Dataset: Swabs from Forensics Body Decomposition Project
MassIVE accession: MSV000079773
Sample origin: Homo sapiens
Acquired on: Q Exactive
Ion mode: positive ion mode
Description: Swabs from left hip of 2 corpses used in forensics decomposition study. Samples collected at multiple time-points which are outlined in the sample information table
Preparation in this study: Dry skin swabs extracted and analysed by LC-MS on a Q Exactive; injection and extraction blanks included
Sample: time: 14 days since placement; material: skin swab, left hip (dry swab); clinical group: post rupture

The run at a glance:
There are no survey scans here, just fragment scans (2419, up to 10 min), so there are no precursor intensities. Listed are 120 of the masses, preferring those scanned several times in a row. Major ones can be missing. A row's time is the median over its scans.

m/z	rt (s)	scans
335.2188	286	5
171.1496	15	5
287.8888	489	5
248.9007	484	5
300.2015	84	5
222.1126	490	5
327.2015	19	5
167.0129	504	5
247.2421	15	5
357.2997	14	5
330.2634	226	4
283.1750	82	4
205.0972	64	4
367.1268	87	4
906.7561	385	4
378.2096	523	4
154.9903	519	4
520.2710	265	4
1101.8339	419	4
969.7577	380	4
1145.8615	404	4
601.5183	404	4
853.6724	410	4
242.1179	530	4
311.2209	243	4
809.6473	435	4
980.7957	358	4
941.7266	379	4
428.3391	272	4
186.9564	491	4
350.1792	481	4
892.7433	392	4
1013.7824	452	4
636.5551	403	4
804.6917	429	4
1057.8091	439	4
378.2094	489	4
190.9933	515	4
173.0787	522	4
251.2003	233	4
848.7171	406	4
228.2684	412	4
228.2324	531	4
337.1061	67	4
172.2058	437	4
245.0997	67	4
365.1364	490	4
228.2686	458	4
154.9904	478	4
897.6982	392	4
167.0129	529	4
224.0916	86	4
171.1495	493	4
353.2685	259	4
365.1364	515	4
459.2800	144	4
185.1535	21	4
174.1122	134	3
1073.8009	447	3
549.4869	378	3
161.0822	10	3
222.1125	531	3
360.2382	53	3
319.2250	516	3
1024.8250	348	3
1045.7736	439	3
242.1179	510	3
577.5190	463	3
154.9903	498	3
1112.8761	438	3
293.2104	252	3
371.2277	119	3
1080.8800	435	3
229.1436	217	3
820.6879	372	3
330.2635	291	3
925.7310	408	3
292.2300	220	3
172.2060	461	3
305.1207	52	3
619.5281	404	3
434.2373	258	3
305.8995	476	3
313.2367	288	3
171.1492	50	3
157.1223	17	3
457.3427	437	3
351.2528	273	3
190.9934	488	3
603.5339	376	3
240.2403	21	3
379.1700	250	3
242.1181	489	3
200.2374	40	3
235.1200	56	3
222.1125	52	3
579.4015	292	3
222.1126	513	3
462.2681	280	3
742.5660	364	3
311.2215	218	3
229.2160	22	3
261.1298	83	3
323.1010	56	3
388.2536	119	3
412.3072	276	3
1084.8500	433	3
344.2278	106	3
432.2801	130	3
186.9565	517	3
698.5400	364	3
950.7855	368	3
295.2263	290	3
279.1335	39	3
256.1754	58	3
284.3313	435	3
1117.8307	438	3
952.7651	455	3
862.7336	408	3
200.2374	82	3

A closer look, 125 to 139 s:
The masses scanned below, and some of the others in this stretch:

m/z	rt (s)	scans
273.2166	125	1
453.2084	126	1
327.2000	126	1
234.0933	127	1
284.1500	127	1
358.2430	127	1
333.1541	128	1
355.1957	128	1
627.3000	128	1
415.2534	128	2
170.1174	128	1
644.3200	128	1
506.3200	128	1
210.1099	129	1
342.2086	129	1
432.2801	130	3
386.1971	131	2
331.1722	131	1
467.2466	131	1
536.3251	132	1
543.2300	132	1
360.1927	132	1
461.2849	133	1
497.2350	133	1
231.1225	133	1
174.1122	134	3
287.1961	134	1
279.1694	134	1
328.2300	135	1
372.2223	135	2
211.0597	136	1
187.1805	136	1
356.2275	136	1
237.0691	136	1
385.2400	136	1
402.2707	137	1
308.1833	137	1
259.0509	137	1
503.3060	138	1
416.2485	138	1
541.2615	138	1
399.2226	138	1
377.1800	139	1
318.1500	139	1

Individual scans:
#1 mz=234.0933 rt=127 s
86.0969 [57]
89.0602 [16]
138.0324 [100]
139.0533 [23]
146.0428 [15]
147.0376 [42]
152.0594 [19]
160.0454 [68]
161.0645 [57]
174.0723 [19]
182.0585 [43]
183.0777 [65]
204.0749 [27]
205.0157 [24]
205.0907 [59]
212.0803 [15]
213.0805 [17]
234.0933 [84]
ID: Precursor loses C2H4O2 to 174.0723. Low-mass fragments fit 89.0602 C4H9O2+. Possible markers: 89.0602 (polyethylene glycol unit).

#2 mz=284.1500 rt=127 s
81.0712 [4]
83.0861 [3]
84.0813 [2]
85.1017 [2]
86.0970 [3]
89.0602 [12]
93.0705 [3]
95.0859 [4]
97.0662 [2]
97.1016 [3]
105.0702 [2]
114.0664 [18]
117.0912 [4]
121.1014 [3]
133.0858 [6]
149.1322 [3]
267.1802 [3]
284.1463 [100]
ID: Precursor loses C8H13NO5 to 81.0712. Low-mass fragments fit 114.0664 C4H8N3O+, 95.0859 C7H11+, 89.0602 C4H9O2+, 86.0970 C5H12N+, 83.0861 C6H11+. Possible markers: 89.0602 (polyethylene glycol unit), 86.0970 (leucine or isoleucine immonium).

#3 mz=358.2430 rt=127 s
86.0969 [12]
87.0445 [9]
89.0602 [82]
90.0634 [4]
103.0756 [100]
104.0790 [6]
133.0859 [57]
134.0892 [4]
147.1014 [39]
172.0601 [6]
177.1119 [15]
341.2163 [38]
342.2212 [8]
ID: [M+NH4]+ of C15H32O8, probably COCCOCCOCCOCCOCCOCCOCCO. Estimated probability 0.76. Class: Organooxygen compounds.
Possible structures for C15H32O8 [M+NH4]+ (probability): COCCOCCOCCOCCOCCOCCOCCO, p=76%; not listed, p=24%

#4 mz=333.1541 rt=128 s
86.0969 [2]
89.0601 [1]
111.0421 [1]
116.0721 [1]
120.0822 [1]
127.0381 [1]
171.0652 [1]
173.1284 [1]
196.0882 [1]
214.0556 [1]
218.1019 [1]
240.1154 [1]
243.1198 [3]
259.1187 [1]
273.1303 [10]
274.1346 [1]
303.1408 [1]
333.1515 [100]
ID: Low-mass fragments fit 89.0601 C4H9O2+, 86.0969 C5H12N+. Possible markers: 86.0969 (leucine or isoleucine immonium).

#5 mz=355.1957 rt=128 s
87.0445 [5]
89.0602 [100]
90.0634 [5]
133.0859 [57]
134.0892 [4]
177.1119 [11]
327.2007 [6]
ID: The ion is C15H31O9+. This ion alone may not settle the call. Estimated probability 0.95.

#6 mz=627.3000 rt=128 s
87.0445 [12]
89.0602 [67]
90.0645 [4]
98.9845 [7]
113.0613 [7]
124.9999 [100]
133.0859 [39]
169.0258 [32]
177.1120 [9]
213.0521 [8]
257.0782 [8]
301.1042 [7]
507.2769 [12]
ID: C24H52O16P+; most likely C24H51O16P as [M+H]+. No structure assigned. Estimated probability 0.88.
Possible structures for C24H51O16P [M+H]+ (probability): O=P(O)(OCCOCCOCCOCCOCCOCCO)OCCOCCOCCOCCOCCOCCO (in silico), p=7%; O=P(O)(O)OCCOCCOCCOCCOCCOCCOCCOCCOCCOCCOCCOCCO (in silico), p=7%; not listed, p=86%

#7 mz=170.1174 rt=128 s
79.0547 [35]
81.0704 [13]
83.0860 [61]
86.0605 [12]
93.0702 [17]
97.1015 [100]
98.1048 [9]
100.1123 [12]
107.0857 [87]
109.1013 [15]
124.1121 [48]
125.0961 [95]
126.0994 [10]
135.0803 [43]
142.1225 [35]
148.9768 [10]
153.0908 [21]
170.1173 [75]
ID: The ion is C9H16NO2+. Estimated probability 1.00.
Possible structures for C9H17NO3 [M+H-H2O]+ (probability): 9-amino-9-oxononanoic acid, NC(=O)CCCCCCCC(=O)O, p=10%; not listed, p=90%

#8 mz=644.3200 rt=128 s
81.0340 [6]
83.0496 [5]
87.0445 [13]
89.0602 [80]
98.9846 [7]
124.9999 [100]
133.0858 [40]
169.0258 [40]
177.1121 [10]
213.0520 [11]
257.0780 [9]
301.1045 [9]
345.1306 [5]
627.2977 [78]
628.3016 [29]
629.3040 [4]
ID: C24H55NO16P+; most likely C24H51O16P as [M+NH4]+. No structure assigned. Estimated probability 0.94.
Possible structures for C24H51O16P [M+NH4]+ (probability): O=P(O)(O)OCCOCCOCCOCCOCCOCCOCCOCCOCCOCCOCCOCCO (in silico), p=6%; O=P(O)(OCCOCCOCCOCCOCCOCCO)OCCOCCOCCOCCOCCOCCO (in silico), p=4%; not listed, p=90%

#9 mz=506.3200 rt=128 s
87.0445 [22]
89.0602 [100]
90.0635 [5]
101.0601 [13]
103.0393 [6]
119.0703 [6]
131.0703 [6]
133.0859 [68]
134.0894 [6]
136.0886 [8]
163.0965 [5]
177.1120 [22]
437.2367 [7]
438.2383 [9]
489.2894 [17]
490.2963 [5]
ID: C21H48NO12+; most likely C21H44O12 as [M+NH4]+. No structure assigned. Estimated probability 0.96.
Possible structures for C21H44O12 [M+NH4]+ (probability): OCCOCCOCCOCCOCCOCC(O)COCCOCCOCCOCCO (in silico), p=6%; OCCOCCOCCOCCOCCOCCOCC(O)COCCOCCOCCO (in silico), p=6%; not listed, p=88%

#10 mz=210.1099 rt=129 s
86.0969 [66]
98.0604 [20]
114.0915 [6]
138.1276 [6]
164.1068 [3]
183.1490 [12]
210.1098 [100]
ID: C9H17NNaO3+; most likely C9H17NO3 as [M+Na]+. No structure assigned. Estimated probability 0.81. Class: Carboxylic acids and derivatives. This ion alone may not settle the call.

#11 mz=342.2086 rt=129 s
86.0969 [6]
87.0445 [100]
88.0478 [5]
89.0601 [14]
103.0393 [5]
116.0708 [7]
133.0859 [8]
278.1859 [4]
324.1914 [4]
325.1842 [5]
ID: Ranked ion formulas (unconfirmed): C18H32NO3S+ 0.58. Low-mass fragments fit 116.0708 C5H10NO2+, 103.0393 C4H7O3+, 89.0601 C4H9O2+, 87.0445 C4H7O2+, 86.0969 C5H12N+.

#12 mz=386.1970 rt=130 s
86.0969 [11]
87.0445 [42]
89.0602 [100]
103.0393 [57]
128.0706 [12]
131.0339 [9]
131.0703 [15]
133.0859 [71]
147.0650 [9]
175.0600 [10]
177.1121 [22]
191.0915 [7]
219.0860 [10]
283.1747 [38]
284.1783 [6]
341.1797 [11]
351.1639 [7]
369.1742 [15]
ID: Ranked ion formulas (unconfirmed): C19H32NO5S+ 0.48. Low-mass fragments fit 103.0393 C4H7O3+, 89.0602 C4H9O2+, 87.0445 C4H7O2+, 86.0969 C5H12N+. Possible markers: 89.0602 (polyethylene glycol unit).

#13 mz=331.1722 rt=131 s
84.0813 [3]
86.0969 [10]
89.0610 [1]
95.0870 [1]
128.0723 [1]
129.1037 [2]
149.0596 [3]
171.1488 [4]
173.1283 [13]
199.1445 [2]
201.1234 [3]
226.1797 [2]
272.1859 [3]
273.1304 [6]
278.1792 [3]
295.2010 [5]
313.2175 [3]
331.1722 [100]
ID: Low-mass fragments fit 86.0969 C5H12N+, 84.0813 C5H10N+. Possible markers: 86.0969 (leucine or isoleucine immonium), 84.0813 (lysine or pipecolate immonium).

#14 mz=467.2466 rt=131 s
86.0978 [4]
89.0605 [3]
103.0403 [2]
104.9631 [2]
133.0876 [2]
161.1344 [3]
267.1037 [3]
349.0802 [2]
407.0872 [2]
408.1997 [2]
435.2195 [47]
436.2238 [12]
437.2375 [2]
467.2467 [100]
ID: Ion formula probably C19H40NaO11+. This ion alone may not settle the call. Estimated probability 0.74.

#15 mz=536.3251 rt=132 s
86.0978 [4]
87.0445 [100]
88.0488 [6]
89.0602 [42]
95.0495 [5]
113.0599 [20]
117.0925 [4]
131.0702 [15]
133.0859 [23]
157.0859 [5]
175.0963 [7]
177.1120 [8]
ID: C22H50NO13+; most likely C22H46O13 as [M+NH4]+. No structure assigned. Estimated probability 0.83.

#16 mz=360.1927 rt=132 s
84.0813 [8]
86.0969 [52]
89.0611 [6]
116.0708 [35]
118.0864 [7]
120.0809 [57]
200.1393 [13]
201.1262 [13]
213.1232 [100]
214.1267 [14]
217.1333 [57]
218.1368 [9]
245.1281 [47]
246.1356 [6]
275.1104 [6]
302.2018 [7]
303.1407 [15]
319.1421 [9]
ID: [M+H]+ of C19H25N3O4; probably Phe-Pro-Pro, NC(Cc1ccccc1)C(=O)N1CCCC1C(=O)N1CCCC1C(=O)O or a near isomer. Estimated probability 0.73.

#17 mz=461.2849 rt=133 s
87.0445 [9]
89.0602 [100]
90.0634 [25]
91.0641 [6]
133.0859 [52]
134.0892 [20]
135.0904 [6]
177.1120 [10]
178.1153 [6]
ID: Ranked ion formulas (unconfirmed): C22H41N2O8+ 0.17. Low-mass fragments fit 89.0602 C4H9O2+, 87.0445 C4H7O2+. Possible markers: 89.0602 (polyethylene glycol unit).

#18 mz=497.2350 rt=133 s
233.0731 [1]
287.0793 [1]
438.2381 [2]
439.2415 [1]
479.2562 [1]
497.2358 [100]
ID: The ion is C20H42KO11+. This ion alone may not settle the call.

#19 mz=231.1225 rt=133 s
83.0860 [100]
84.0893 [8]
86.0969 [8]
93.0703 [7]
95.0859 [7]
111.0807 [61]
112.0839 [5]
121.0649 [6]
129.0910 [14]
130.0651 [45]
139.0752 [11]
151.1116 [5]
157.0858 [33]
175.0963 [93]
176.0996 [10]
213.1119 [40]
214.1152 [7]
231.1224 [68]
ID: C11H19O5+; most likely C11H18O5 as [M+H]+. No structure assigned. Estimated probability 0.77.
Possible structures for C11H18O5 [M+H]+ (probability): 8-(oxiran-2-ylmethoxy)-8-oxooctanoic acid, O=C(O)CCCCCCC(=O)OCC1CO1, p=23%; not listed, p=77%

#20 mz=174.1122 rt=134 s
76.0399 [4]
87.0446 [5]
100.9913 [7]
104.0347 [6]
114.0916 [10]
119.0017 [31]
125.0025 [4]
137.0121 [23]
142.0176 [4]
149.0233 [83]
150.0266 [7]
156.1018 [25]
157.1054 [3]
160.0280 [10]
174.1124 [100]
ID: C8H16NO3+; most likely C8H15NO3 as [M+H]+. No structure assigned. Some main peaks are unassigned, so the spectrum may be mixed.

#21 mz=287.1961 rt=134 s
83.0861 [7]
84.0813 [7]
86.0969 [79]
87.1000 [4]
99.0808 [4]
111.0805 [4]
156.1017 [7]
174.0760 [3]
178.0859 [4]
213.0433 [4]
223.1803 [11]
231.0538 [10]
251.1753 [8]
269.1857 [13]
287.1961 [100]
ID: C14H27N2O4+; most likely C14H26N2O4 as [M+H]+. No structure assigned. Estimated probability 0.89.

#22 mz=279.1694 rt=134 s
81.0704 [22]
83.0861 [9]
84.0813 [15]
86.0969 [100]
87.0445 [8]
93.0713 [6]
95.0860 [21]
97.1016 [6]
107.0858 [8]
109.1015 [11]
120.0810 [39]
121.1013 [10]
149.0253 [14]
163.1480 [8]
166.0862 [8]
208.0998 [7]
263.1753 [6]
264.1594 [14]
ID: [M+H]+ of C15H22N2O3; probably H-Leu-Phe-OH, CC(C)CC(N)C(=O)NC(Cc1ccccc1)C(=O)O or a near isomer. Estimated probability 0.73.

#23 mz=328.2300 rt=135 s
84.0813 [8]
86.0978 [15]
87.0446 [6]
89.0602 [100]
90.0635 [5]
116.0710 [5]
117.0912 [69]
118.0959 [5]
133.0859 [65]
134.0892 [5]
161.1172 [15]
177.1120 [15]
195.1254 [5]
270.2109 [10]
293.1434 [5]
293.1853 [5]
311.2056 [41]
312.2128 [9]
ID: Precursor loses NH3 to 311.2056. Low-mass fragments fit 116.0710 C5H10NO2+, 89.0602 C4H9O2+, 87.0446 C4H7O2+, 84.0813 C5H10N+. Possible markers: 89.0602 (polyethylene glycol unit).

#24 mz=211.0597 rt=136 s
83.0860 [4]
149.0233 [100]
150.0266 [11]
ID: The ion is C10H11O5+. Estimated probability 1.00.

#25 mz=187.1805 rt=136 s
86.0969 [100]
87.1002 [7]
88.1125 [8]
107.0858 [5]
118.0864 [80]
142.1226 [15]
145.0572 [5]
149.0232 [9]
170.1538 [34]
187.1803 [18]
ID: C10H23N2O+; most likely C10H22N2O as [M+H]+. No structure assigned. Estimated probability 0.98.
Possible structures for C10H22N2O [M+H]+ (probability): C5:0 Cadaverine, CCCCC(=O)NCCCCCN (in silico), p=10%; not listed, p=90%

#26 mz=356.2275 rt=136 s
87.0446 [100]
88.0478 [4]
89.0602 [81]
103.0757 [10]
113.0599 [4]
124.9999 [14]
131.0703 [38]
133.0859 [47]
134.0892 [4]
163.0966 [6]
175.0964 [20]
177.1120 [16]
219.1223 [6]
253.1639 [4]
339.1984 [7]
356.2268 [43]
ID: C15H34NO8+; most likely C15H30O8 as [M+NH4]+. No structure assigned. Estimated probability 0.91.
Possible structures for C15H30O8 [M+NH4]+ (probability): COCCOCCOCCOCCOCCOCCC(=O)OC, p=40%; COCCOCCOCCOCCOCCOCCOCC=O, p=4%; not listed, p=56%

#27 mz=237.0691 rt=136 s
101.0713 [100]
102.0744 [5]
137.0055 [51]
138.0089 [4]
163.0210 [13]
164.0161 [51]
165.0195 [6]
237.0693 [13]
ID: Ion formula probably C11H13N2O2S+. Estimated probability 0.81.

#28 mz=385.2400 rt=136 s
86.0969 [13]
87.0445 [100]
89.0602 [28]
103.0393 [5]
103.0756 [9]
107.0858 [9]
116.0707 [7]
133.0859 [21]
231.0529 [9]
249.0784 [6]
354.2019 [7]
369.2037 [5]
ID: Low-mass fragments fit 107.0858 C8H11+, 103.0756 C5H11O2+, 89.0602 C4H9O2+, 87.0445 C4H7O2+, 86.0969 C5H12N+. Possible markers: 89.0602 (polyethylene glycol unit).

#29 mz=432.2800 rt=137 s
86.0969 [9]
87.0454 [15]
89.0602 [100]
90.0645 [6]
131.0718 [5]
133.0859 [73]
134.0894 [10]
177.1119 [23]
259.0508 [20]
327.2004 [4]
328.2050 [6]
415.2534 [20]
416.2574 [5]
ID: [M+NH4]+ of C18H38O10, probably Nonaethylene glycol, OCCOCCOCCOCCOCCOCCOCCOCCOCCO. Estimated probability 0.85.
Possible structures for C18H38O10 [M+NH4]+ (probability): Nonaethylene glycol, OCCOCCOCCOCCOCCOCCOCCOCCOCCO, p=85%; not listed, p=15%

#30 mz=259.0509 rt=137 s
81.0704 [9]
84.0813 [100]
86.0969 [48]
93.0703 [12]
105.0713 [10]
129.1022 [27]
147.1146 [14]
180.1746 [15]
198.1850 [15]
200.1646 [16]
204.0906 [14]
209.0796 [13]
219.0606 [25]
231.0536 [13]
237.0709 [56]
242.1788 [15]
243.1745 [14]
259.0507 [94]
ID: Ion formula probably C11H12N2NaO2S+. This ion alone may not settle the call.

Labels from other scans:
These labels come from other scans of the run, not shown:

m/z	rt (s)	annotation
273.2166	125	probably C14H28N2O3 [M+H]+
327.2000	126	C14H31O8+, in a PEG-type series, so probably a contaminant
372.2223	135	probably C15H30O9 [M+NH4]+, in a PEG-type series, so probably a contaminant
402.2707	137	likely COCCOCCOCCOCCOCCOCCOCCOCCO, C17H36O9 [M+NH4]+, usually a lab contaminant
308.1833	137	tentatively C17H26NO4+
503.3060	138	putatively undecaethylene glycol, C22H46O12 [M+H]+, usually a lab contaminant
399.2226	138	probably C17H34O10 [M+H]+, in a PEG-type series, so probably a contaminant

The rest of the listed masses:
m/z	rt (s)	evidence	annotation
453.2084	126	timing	probably [M+K]+ of the molecule that gives 432.2801 (likely Nonaethylene glycol), usually a lab contaminant
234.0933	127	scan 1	unknown
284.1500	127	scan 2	unknown
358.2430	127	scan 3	likely COCCOCCOCCOCCOCCOCCOCCO, C15H32O8 [M+NH4]+, usually a lab contaminant
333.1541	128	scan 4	unknown
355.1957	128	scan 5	probably C15H31O9+, in a PEG-type series, so probably a contaminant
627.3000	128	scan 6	probably C24H51O16P [M+H]+
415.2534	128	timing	probably [M+H]+ of the molecule that gives 432.2801 (likely Nonaethylene glycol), usually a lab contaminant
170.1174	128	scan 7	C9H16NO2+
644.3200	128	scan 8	probably C24H51O16P [M+NH4]+
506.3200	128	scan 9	probably C21H44O12 [M+NH4]+
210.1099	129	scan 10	probably C9H17NO3 [M+Na]+
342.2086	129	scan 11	unknown
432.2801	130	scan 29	likely Nonaethylene glycol, C18H38O10 [M+NH4]+, usually a lab contaminant
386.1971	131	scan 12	unknown
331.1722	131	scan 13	unknown
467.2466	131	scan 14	tentatively C19H40NaO11+
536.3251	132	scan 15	probably C22H46O13 [M+NH4]+
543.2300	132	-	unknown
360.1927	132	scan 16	likely Phe-Pro-Pro or an isomer, C19H25N3O4 [M+H]+
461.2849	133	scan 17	unknown
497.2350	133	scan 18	probably C20H42KO11+
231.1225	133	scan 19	probably C11H18O5 [M+H]+
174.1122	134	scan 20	probably C8H15NO3 [M+H]+ (the spectrum may be mixed)
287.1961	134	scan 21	probably C14H26N2O4 [M+H]+
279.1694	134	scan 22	likely H-Leu-Phe-OH or an isomer, C15H22N2O3 [M+H]+
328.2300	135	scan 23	unknown
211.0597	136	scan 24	C10H11O5+
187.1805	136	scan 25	probably C10H22N2O [M+H]+
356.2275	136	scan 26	probably C15H30O8 [M+NH4]+
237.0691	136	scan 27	tentatively C11H13N2O2S+
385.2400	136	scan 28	unknown
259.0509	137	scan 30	tentatively C11H12N2NaO2S+
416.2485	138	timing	probably [M+NH4]+ of the molecule that gives 399.2226 (C17H34O10), in a PEG-type series, so probably a contaminant
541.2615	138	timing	probably [M+K]+ of the molecule that gives 503.3060 (putatively undecaethylene glycol), usually a lab contaminant
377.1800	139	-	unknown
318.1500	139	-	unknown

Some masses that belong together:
- At 130 s, 3 masses probably come from one molecule, likely Nonaethylene glycol (C18H38O10), usually a lab contaminant: 432.2801 [M+NH4]+, 415.2534 [M+H]+ and 453.2084 [M+K]+.
- At 138 s, 2 masses probably come from one molecule, putatively undecaethylene glycol (C22H46O12), usually a lab contaminant: 503.3060 [M+H]+ and 541.2615 [M+K]+.
- At 138 s, 2 masses probably come from one molecule, C17H34O10, in a PEG-type series, so probably a contaminant: 399.2226 [M+H]+ and 416.2485 [M+NH4]+.